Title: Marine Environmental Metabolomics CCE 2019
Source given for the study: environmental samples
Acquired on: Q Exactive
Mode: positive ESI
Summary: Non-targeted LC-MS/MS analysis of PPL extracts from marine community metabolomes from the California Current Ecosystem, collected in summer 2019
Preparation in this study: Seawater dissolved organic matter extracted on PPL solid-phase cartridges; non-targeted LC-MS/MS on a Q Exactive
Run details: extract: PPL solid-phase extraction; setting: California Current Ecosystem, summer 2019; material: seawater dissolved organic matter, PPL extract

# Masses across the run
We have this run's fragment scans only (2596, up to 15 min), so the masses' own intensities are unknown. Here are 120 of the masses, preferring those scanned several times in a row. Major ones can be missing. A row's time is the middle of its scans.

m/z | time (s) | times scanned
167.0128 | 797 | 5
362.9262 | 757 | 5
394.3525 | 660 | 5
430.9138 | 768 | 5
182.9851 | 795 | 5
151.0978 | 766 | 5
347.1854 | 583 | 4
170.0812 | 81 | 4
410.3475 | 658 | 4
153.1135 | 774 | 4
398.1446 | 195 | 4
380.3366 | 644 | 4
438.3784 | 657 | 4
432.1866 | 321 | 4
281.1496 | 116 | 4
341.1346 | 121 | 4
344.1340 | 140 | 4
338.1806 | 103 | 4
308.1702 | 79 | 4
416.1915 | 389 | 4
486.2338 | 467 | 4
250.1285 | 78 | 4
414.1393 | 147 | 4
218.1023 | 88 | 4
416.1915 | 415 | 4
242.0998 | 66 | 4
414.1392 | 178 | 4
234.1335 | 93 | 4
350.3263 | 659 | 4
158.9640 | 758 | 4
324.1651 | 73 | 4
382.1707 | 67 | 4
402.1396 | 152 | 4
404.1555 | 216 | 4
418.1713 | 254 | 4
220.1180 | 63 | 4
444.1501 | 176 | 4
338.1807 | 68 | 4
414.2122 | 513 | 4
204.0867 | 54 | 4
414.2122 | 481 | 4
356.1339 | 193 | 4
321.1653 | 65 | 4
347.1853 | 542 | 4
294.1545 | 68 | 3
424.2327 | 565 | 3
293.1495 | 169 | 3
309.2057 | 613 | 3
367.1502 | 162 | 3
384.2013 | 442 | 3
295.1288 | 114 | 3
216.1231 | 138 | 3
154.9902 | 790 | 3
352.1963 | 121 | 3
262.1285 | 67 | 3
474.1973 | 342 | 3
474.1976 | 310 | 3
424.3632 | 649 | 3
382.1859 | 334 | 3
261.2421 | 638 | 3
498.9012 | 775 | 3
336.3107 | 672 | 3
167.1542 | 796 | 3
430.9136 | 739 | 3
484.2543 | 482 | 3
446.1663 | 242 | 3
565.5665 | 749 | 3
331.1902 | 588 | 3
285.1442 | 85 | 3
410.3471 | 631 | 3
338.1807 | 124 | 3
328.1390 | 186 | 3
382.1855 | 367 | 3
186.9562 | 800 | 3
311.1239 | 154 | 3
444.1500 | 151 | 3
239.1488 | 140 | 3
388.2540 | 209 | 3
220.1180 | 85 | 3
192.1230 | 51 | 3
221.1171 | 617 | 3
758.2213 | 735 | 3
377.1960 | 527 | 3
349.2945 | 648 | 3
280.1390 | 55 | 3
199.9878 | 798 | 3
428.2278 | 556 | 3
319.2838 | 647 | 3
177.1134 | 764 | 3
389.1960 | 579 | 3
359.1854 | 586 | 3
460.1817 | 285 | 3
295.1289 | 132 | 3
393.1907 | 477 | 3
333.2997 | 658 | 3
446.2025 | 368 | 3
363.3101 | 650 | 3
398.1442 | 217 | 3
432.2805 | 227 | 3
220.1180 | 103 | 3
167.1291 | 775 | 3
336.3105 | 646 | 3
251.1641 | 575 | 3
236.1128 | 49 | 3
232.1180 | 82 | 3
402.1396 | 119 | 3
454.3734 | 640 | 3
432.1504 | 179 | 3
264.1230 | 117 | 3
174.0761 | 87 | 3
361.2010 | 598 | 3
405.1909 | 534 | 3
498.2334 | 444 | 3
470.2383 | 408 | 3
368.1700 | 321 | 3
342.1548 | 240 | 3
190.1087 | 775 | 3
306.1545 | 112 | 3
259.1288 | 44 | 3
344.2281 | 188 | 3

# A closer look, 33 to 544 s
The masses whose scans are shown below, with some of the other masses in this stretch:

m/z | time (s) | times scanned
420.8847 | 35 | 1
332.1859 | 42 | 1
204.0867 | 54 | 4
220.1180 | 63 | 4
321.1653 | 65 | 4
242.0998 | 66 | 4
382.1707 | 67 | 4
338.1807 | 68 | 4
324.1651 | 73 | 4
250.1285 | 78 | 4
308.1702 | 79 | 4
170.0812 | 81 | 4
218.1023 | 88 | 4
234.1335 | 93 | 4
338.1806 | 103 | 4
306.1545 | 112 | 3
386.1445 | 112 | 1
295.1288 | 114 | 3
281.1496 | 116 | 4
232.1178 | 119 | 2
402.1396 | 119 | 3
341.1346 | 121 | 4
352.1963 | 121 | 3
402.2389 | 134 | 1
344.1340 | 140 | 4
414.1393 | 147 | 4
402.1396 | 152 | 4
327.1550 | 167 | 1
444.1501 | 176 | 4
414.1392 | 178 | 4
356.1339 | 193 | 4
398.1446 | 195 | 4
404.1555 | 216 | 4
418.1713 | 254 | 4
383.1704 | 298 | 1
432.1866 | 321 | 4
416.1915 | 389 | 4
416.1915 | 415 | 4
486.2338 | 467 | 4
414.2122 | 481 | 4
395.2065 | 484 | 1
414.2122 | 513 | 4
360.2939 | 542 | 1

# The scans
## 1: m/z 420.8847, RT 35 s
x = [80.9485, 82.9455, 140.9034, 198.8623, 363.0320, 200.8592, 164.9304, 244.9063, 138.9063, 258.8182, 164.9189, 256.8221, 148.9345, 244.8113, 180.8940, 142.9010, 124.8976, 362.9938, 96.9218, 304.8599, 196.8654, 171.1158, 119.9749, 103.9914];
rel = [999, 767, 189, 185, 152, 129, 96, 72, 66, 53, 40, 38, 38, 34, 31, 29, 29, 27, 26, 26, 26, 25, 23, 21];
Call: Reads as inorganic or metal-containing ion. Estimated probability 0.80.

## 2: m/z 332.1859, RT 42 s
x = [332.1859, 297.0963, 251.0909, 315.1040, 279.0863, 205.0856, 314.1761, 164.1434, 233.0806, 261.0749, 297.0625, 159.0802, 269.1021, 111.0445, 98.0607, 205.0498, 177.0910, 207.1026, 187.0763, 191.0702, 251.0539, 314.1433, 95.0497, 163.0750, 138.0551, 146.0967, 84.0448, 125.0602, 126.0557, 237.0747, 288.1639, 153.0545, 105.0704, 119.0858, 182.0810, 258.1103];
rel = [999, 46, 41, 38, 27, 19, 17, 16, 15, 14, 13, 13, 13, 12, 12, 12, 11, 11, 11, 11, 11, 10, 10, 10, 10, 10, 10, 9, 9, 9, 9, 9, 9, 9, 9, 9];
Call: Ion formula probably C19H26NO4+. Estimated probability 0.57.
Annotated peaks: 332.1859 precursor; 314.1761 C19H24NO3+ loss of H2O; 207.1026 C12H15O3+ loss of C7H11NO; 205.0498 C11H9O4+ loss of C8H17N; 191.0702 C11H11O3+ loss of C8H15NO; 187.0763 C12H11O2+ loss of C7H15NO2; 182.0810 C9H12NO3+ loss of C10H14O; 177.0910 C11H13O2+ loss of C8H13NO2; 164.1434 C11H18N+ loss of C8H8O4; 163.0750 C10H11O2+ loss of C9H15NO2; 159.0802 C11H11O+ loss of C8H15NO3; 153.0545 C8H9O3+ loss of C11H17NO; 146.0967 C10H12N+ loss of C9H14O4; 138.0551 C7H8NO2+ loss of C12H18O2; 126.0557 C6H8NO2+; 125.0602 C7H9O2+; 119.0858 C9H11+; 111.0445 C6H7O2+; 105.0704 C8H9+; 98.0607 C5H8NO+; 95.0497 C6H7O+; 84.0448 C4H6NO+

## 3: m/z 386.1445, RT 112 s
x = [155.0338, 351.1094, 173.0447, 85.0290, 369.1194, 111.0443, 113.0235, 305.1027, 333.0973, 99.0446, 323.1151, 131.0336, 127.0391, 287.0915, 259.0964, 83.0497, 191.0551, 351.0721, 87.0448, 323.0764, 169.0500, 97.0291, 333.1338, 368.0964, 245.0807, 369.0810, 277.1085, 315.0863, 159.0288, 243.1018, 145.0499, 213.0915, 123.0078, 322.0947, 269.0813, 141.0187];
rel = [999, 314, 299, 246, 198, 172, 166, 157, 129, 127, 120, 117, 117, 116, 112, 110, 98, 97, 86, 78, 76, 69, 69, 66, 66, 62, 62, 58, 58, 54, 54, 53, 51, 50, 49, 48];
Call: Ion C17H24NO9+, likely [M+NH4]+ of C17H20O9; structure open. Estimated probability 0.97.
Annotated peaks: 369.1194 C17H21O9+ loss of NH3; 351.1094 C17H19O8+ loss of H2O + NH3; 333.0973 C17H17O7+ loss of 2 H2O + NH3; 323.0764 C15H15O8+; 305.1027 C16H17O6+; 287.0915 C16H15O5+; 277.1085 C15H17O5+ loss of C2H7NO4; 269.0813 C16H13O4+; 243.1018 C15H15O3+; 213.0915 C14H13O2+; 191.0551 C7H11O6+ loss of C10H13NO3; 173.0447 C7H9O5+; 169.0500 C8H9O4+; 159.0288 C6H7O5+; 155.0338 C7H7O4+; 145.0499 C6H9O4+; 141.0187 C6H5O4+; 131.0336 C5H7O4+; 127.0391 C6H7O3+; 113.0235 C5H5O3+; 111.0443 C6H7O2+; 99.0446 C5H7O2+; 97.0291 C5H5O2+; 87.0448 C4H7O2+; 85.0290 C4H5O2+; 83.0497 C5H7O+

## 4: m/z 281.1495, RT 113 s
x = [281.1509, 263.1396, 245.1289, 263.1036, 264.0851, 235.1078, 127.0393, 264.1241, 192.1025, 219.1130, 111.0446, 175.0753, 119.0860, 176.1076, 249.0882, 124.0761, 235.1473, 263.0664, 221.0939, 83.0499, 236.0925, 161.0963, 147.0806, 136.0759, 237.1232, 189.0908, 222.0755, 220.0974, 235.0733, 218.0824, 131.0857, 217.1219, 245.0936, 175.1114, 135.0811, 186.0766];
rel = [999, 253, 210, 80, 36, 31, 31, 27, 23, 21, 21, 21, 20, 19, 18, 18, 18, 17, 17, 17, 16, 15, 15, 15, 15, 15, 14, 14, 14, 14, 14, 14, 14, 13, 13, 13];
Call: The ion is C14H21N2O4+. Estimated probability 0.95.
Annotated peaks: 281.1509 precursor; 264.1241 C14H18NO4+ loss of NH3; 263.1396 C14H19N2O3+ loss of H2O; 245.1289 C14H17N2O2+ loss of 2 H2O; 236.0925 C12H14NO4+ loss of C2H7N; 235.1078 C12H15N2O3+ loss of C2H6O; 220.0974 C12H14NO3+ loss of C2H7NO; 219.1130 C12H15N2O2+ loss of C2H6O2; 218.0824 C12H12NO3+; 192.1025 C11H14NO2+ loss of C3H7NO2; 189.0908 C12H13O2+ loss of C2H8N2O2; 186.0766 C8H12NO4+ loss of C6H9N; 176.1076 C11H14NO+ loss of C3H7NO3; 175.1114 C12H15O+ loss of C2H6N2O3; 175.0753 C11H11O2+ loss of C3H10N2O2; 161.0963 C11H13O+ loss of C3H8N2O3; 147.0806 C10H11O+ loss of C4H10N2O3; 136.0759 C8H10NO+ loss of C6H11NO3; 135.0811 C9H11O+ loss of C5H10N2O3; 131.0857 C10H11+ loss of C4H10N2O4; 127.0393 C6H7O3+ loss of C8H14N2O; 124.0761 C7H10NO+ loss of C7H11NO3; 119.0860 C9H11+ loss of C5H10N2O4; 111.0446 C6H7O2+ loss of C8H14N2O2; 83.0499 C5H7O+ loss of C9H14N2O3

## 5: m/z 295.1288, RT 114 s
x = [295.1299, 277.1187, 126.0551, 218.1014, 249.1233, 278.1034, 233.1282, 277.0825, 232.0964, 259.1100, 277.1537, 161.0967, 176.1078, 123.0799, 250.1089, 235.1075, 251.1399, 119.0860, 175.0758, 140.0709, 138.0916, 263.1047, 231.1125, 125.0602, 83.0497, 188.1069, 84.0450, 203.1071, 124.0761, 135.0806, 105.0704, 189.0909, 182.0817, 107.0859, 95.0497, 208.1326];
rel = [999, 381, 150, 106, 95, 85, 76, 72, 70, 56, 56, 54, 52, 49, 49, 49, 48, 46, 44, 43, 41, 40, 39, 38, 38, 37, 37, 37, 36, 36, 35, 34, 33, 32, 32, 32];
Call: The ion is C14H19N2O5+. Estimated probability 1.00.
Annotated peaks: 295.1299 precursor; 278.1034 C14H16NO5+ loss of NH3; 277.1187 C14H17N2O4+ loss of H2O; 251.1399 C13H19N2O3+ loss of CO2; 250.1089 C13H16NO4+ loss of CH3NO; 249.1233 C13H17N2O3+ loss of CH2O2; 203.1071 C13H15O2+ loss of CH4N2O3; 189.0909 C12H13O2+ loss of C2H6N2O3; 188.1069 C12H14NO+ loss of C2H5NO4; 182.0817 C9H12NO3+ loss of C5H7NO2; 176.1078 C11H14NO+ loss of C3H5NO4; 175.0758 C11H11O2+ loss of C3H8N2O3; 161.0967 C11H13O+ loss of C3H6N2O4; 140.0709 C7H10NO2+ loss of C7H9NO3; 138.0916 C8H12NO+ loss of C6H7NO4; 135.0806 C9H11O+ loss of C5H8N2O4; 126.0551 C6H8NO2+ loss of C8H11NO3; 125.0602 C7H9O2+ loss of C7H10N2O3; 124.0761 C7H10NO+ loss of C7H9NO4; 123.0799 C8H11O+ loss of C6H8N2O4; 119.0860 C9H11+ loss of C5H8N2O5; 107.0859 C8H11+ loss of C6H8N2O5; 105.0704 C8H9+ loss of C6H10N2O5; 95.0497 C6H7O+; 84.0450 C4H6NO+; 83.0497 C5H7O+

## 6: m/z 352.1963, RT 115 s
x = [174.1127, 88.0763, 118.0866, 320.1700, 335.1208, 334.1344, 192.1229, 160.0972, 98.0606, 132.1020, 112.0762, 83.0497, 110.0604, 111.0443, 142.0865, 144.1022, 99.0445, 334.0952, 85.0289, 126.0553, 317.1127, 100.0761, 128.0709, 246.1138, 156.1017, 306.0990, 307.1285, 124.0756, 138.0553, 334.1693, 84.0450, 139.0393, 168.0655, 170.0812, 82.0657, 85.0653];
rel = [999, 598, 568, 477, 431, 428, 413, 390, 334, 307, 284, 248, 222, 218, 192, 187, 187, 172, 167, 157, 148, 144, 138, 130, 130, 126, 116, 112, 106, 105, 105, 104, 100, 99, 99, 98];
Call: Ion C15H30NO8+, likely [M+H]+ of C15H29NO8; structure open. Estimated probability 0.95.
Annotated peaks: 192.1229 C8H18NO4+ loss of C7H12O4; 174.1127 C8H16NO3+ loss of C7H14O5; 170.0812 C8H12NO3+; 168.0655 C8H10NO3+; 160.0972 C7H14NO3+ loss of C8H16O5; 156.1017 C8H14NO2+ loss of C7H16O6; 144.1022 C7H14NO2+; 142.0865 C7H12NO2+; 139.0393 C7H7O3+; 138.0553 C7H8NO2+; 132.1020 C6H14NO2+; 128.0709 C6H10NO2+; 126.0553 C6H8NO2+; 124.0756 C7H10NO+; 118.0866 C5H12NO2+; 112.0762 C6H10NO+; 111.0443 C6H7O2+; 110.0604 C6H8NO+; 100.0761 C5H10NO+; 99.0445 C5H7O2+; 98.0606 C5H8NO+; 88.0763 C4H10NO+; 85.0653 C5H9O+; 85.0289 C4H5O2+; 84.0450 C4H6NO+; 83.0497 C5H7O+; 82.0657 C5H8N+

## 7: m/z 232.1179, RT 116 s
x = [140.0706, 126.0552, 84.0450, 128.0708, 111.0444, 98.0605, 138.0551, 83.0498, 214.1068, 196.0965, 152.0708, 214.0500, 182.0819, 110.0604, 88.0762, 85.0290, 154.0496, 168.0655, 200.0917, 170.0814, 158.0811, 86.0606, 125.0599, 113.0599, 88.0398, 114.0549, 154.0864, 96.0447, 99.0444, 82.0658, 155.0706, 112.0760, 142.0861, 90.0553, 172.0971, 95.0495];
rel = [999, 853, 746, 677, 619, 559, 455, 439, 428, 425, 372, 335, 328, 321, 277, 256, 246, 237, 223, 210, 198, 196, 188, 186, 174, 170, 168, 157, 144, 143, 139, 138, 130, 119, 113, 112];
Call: The ion is C10H18NO5+. Estimated probability 1.00.
Annotated peaks: 200.0917 C9H14NO4+ loss of CH4O; 182.0819 C9H12NO3+; 172.0971 C8H14NO3+ loss of C2H4O2; 170.0814 C8H12NO3+ loss of C2H6O2; 168.0655 C8H10NO3+; 158.0811 C7H12NO3+ loss of C3H6O2; 155.0706 C8H11O3+ loss of C2H7NO2; 154.0864 C8H12NO2+ loss of C2H6O3; 154.0496 C7H8NO3+; 152.0708 C8H10NO2+; 142.0861 C7H12NO2+ loss of C3H6O3; 140.0706 C7H10NO2+ loss of C3H8O3; 138.0551 C7H8NO2+; 128.0708 C6H10NO2+ loss of C4H8O3; 126.0552 C6H8NO2+ loss of C4H10O3; 125.0599 C7H9O2+ loss of C3H9NO3; 114.0549 C5H8NO2+ loss of C5H10O3; 113.0599 C6H9O2+ loss of C4H9NO3; 112.0760 C6H10NO+ loss of C4H8O4; 111.0444 C6H7O2+ loss of C4H11NO3; 110.0604 C6H8NO+ loss of C4H10O4; 99.0444 C5H7O2+ loss of C5H11NO3; 98.0605 C5H8NO+ loss of C5H10O4; 96.0447 C5H6NO+ loss of C5H12O4; 95.0495 C6H7O+ loss of C4H11NO4; 90.0553 C3H8NO2+ loss of C7H10O3; 88.0762 C4H10NO+ loss of C6H8O4; 88.0398 C3H6NO2+ loss of C7H12O3; 86.0606 C4H8NO+ loss of C6H10O4; 85.0290 C4H5O2+ loss of C6H13NO3; 84.0450 C4H6NO+ loss of C6H12O4; 83.0498 C5H7O+ loss of C5H11NO4; 82.0658 C5H8N+ loss of C5H10O5

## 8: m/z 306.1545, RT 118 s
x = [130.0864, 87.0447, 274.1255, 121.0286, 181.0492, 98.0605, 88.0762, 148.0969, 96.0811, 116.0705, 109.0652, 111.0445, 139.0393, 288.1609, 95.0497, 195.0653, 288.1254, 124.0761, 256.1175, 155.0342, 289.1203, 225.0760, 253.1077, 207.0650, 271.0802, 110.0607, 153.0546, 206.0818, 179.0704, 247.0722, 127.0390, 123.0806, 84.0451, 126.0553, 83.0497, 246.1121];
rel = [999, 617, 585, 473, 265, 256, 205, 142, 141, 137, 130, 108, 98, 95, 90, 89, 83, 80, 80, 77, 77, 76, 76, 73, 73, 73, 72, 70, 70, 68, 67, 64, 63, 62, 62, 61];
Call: The ion is C13H24NO7+. Possibly formed in the source. Estimated probability 0.92.
Annotated peaks: 253.1077 C13H17O5+ loss of 2 H2O + NH3; 225.0760 C11H13O5+; 207.0650 C11H11O4+; 206.0818 C11H12NO3+; 195.0653 C10H11O4+; 179.0704 C10H11O3+; 155.0342 C7H7O4+; 153.0546 C8H9O3+; 148.0969 C6H14NO3+ loss of C7H10O4; 139.0393 C7H7O3+; 130.0864 C6H12NO2+ loss of C7H12O5; 127.0390 C6H7O3+ loss of C7H17NO4; 126.0553 C6H8NO2+ loss of C7H16O5; 124.0761 C7H10NO+ loss of C6H14O6; 123.0806 C8H11O+ loss of C5H13NO6; 121.0286 C7H5O2+; 116.0705 C5H10NO2+ loss of C8H14O5; 111.0445 C6H7O2+ loss of C7H17NO5; 110.0607 C6H8NO+ loss of C7H16O6; 109.0652 C7H9O+ loss of C6H15NO6; 98.0605 C5H8NO+; 96.0811 C6H10N+; 95.0497 C6H7O+; 88.0762 C4H10NO+; 87.0447 C4H7O2+; 84.0451 C4H6NO+; 83.0497 C5H7O+

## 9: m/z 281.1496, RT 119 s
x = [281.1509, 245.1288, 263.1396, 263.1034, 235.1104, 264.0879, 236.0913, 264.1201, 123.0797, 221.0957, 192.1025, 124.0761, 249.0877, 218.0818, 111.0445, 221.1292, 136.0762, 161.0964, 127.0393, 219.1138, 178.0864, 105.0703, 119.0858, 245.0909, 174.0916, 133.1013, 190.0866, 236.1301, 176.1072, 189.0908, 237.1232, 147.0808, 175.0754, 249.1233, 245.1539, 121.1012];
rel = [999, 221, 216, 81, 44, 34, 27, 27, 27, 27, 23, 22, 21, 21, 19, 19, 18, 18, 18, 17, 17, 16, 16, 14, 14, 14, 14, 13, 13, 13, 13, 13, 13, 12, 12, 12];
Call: The ion is C14H21N2O4+. Estimated probability 0.99.
Annotated peaks: 281.1509 precursor; 263.1396 C14H19N2O3+ loss of H2O; 245.1288 C14H17N2O2+ loss of 2 H2O; 221.1292 C12H17N2O2+ loss of C2H4O2; 219.1138 C12H15N2O2+ loss of C2H6O2; 218.0818 C12H12NO3+; 192.1025 C11H14NO2+ loss of C3H7NO2; 190.0866 C11H12NO2+ loss of C3H9NO2; 189.0908 C12H13O2+ loss of C2H8N2O2; 178.0864 C10H12NO2+ loss of C4H9NO2; 176.1072 C11H14NO+ loss of C3H7NO3; 175.0754 C11H11O2+ loss of C3H10N2O2; 174.0916 C11H12NO+ loss of C3H9NO3; 161.0964 C11H13O+ loss of C3H8N2O3; 147.0808 C10H11O+ loss of C4H10N2O3; 136.0762 C8H10NO+ loss of C6H11NO3; 133.1013 C10H13+ loss of C4H8N2O4; 127.0393 C6H7O3+ loss of C8H14N2O; 124.0761 C7H10NO+ loss of C7H11NO3; 121.1012 C9H13+ loss of C5H8N2O4; 119.0858 C9H11+ loss of C5H10N2O4; 111.0445 C6H7O2+ loss of C8H14N2O2; 105.0703 C8H9+ loss of C6H12N2O4
Possible structures for C14H20N2O4 [M+H]+ (probability): NCCCC(NC(Cc1ccccc1)C(=O)O)C(=O)O, p=0.15; 2,5-bis(propylamino)terephthalic acid, CCCNc1cc(C(=O)O)c(NCCC)cc1C(=O)O, p=0.09; something else, p=0.76

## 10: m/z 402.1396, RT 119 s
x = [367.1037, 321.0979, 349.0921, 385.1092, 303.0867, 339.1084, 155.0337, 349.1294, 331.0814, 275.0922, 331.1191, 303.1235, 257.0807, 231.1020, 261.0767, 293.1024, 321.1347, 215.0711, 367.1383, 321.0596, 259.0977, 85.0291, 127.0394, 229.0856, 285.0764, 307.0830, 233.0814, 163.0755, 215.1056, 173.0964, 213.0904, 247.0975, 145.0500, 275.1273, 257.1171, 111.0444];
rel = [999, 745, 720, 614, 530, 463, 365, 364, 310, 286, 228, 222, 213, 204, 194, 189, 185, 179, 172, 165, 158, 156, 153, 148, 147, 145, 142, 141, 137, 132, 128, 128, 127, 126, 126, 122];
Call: Ion C17H24NO10+, likely [M+NH4]+ of C17H20O10; structure open. Estimated probability 0.97.
Annotated peaks: 367.1037 C17H19O9+ loss of H2O + NH3; 349.0921 C17H17O8+ loss of 2 H2O + NH3; 339.1084 C16H19O8+ loss of CH5NO2; 321.0979 C16H17O7+; 307.0830 C15H15O7+; 303.0867 C16H15O6+; 293.1024 C15H17O6+ loss of C2H7NO4; 285.0764 C16H13O5+; 275.0922 C15H15O5+; 261.0767 C14H13O5+; 259.0977 C15H15O4+; 247.0975 C14H15O4+ loss of C3H9NO6; 233.0814 C13H13O4+ loss of C4H11NO6; 231.1020 C14H15O3+ loss of C3H9NO7; 215.0711 C13H11O3+; 173.0964 C12H13O+; 163.0755 C10H11O2+; 155.0337 C7H7O4+; 145.0500 C6H9O4+; 127.0394 C6H7O3+; 111.0444 C6H7O2+; 85.0291 C4H5O2+

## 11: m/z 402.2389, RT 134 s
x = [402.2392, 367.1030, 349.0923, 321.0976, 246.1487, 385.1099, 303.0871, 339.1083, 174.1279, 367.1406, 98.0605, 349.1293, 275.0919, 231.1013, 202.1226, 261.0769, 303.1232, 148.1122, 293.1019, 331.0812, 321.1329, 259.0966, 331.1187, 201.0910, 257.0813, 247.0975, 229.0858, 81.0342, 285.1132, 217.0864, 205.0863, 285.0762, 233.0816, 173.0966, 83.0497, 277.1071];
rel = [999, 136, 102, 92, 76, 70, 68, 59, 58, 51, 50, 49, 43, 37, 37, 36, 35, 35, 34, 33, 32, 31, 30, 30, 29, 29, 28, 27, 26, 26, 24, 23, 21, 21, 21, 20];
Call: Low-mass fragments fit 174.1279 C12H16N+, 148.1122 C10H14N+, 98.0605 C5H8NO+, 83.0497 C5H7O+, 81.0342 C5H5O+.

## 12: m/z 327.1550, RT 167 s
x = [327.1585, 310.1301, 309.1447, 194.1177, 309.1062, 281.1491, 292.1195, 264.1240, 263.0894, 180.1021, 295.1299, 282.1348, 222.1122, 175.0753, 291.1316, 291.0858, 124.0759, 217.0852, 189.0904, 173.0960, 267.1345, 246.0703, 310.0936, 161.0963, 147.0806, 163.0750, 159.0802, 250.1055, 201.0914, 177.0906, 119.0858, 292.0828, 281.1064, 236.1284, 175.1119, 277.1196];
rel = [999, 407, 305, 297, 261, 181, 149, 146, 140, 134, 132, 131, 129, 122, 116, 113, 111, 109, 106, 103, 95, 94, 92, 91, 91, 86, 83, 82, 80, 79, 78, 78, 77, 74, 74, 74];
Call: Precursor loses NH3 to 310.1301, H2O to 309.1447, CH4O to 295.1299, H2O + NH3 to 292.1195. Ranked ion formulas (unconfirmed): C15H23N2O6+ 0.94. The first would be C15H22N2O6 as [M+H]+. If C15H23N2O6+: fragments: 310.1301 C15H20NO6+, 309.1447 C15H21N2O5+, 295.1299 C14H19N2O5+, 292.1195 C15H18NO5+, 282.1348 C14H20NO5+, 277.1196 C14H17N2O4+, 267.1345 C13H19N2O4+, 264.1240 C14H18NO4+, 236.1284 C13H18NO3+, 201.0914 C13H13O2+, 194.1177 C11H16NO2+, 180.1021 C10H14NO2+, 175.1119 C12H15O+, 175.0753 C11H11O2+, 173.0960 C12H13O+, 163.0750 C10H11O2+, 161.0963 C11H13O+, 159.0802 C11H11O+, 147.0806 C10H11O+, 124.0759 C7H10NO+, 119.0858 C9H11+.

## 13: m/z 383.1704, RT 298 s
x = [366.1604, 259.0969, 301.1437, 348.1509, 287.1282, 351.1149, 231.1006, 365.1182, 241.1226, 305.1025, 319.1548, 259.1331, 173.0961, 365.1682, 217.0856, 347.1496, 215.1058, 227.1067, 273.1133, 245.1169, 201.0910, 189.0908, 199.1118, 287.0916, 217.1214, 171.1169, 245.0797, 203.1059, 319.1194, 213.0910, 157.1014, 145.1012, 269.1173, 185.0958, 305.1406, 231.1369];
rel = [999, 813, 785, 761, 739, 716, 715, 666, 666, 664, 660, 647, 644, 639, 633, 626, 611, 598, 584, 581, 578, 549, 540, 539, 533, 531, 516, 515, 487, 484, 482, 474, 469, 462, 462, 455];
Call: The ion is C19H27O8+. This ion alone may not settle the call. Estimated probability 0.90.
Annotated peaks: 347.1496 C19H23O6+ loss of 2 H2O; 319.1548 C18H23O5+ loss of CH2O2 + H2O; 319.1194 C17H19O6+; 305.1025 C16H17O6+; 301.1437 C18H21O4+; 287.1282 C17H19O4+; 287.0916 C16H15O5+; 273.1133 C16H17O4+; 269.1173 C17H17O3+; 259.1331 C16H19O3+ loss of C3H8O5; 241.1226 C16H17O2+; 201.0910 C13H13O2+ loss of C6H14O6; 199.1118 C14H15O+ loss of C5H12O7; 189.0908 C12H13O2+ loss of C7H14O6; 185.0958 C13H13O+ loss of C6H14O7; 173.0961 C12H13O+; 171.1169 C13H15+; 157.1014 C12H13+; 145.1012 C11H13+

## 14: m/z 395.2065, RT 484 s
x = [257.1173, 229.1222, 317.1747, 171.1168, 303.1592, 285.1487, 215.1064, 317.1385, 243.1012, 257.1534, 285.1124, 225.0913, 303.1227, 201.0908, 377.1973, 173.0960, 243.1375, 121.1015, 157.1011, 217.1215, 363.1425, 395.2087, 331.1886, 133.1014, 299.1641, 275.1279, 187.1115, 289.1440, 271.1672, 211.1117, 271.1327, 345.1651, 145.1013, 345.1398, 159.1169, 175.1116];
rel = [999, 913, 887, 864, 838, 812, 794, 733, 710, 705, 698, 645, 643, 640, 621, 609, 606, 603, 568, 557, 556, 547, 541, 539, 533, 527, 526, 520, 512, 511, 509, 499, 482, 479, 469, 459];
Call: Ion C21H31O7+, likely [M+H]+ of C21H30O7; structure open.

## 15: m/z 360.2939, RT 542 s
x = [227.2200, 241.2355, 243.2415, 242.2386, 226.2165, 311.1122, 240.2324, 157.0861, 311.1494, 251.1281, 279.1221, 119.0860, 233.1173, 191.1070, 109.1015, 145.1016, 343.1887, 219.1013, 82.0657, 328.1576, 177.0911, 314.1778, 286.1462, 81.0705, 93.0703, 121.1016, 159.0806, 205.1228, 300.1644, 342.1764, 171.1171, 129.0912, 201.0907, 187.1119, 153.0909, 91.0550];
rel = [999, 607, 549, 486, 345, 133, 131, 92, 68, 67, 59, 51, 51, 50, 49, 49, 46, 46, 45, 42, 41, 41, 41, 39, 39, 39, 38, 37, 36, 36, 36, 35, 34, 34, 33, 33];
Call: Low-mass fragments fit 157.0861 C8H13O3+, 119.0860 C9H11+.

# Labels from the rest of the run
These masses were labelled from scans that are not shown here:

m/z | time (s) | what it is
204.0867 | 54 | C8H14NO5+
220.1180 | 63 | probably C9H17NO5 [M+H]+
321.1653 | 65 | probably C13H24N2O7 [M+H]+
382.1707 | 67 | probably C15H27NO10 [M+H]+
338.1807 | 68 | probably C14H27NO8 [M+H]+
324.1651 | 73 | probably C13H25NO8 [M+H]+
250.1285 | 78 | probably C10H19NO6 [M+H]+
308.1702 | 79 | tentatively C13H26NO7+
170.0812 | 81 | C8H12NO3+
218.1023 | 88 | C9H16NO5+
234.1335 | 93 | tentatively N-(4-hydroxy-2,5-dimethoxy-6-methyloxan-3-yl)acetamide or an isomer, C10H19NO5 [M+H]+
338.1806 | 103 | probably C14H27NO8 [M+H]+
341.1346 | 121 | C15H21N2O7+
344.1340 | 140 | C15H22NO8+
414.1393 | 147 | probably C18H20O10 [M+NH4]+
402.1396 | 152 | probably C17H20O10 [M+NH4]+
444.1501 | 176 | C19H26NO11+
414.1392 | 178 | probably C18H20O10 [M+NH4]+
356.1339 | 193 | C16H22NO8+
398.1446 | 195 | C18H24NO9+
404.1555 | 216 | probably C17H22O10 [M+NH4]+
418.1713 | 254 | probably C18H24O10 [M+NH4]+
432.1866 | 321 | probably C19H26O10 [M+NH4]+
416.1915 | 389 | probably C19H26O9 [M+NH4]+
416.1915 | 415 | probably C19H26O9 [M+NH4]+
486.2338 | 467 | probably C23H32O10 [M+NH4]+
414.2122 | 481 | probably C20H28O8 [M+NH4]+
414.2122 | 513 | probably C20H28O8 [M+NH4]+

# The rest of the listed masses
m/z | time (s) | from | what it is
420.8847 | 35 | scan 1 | probably an inorganic or metal-containing ion
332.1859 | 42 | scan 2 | tentatively C19H26NO4+
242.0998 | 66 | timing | probably [M+Na]+ of the molecule that gives 220.1180 (C9H17NO5)
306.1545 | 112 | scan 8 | probably C13H24NO7+
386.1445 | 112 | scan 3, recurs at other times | probably C17H20O9 [M+NH4]+ (perhaps background, or a peak's tail)
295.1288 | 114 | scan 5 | C14H19N2O5+
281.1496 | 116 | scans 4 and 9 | C14H21N2O4+
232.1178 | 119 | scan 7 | C10H18NO5+
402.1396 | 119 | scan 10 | probably C17H20O10 [M+NH4]+
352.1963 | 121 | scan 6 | probably C15H29NO8 [M+H]+
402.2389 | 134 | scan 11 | not assigned
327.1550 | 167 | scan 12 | not assigned
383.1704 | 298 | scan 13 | probably C19H27O8+
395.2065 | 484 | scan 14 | probably C21H30O7 [M+H]+
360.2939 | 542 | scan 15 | not assigned

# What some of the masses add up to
- At 63 s, 2 masses probably come from one molecule, C9H17NO5: 220.1180 [M+H]+ and 242.0998 [M+Na]+.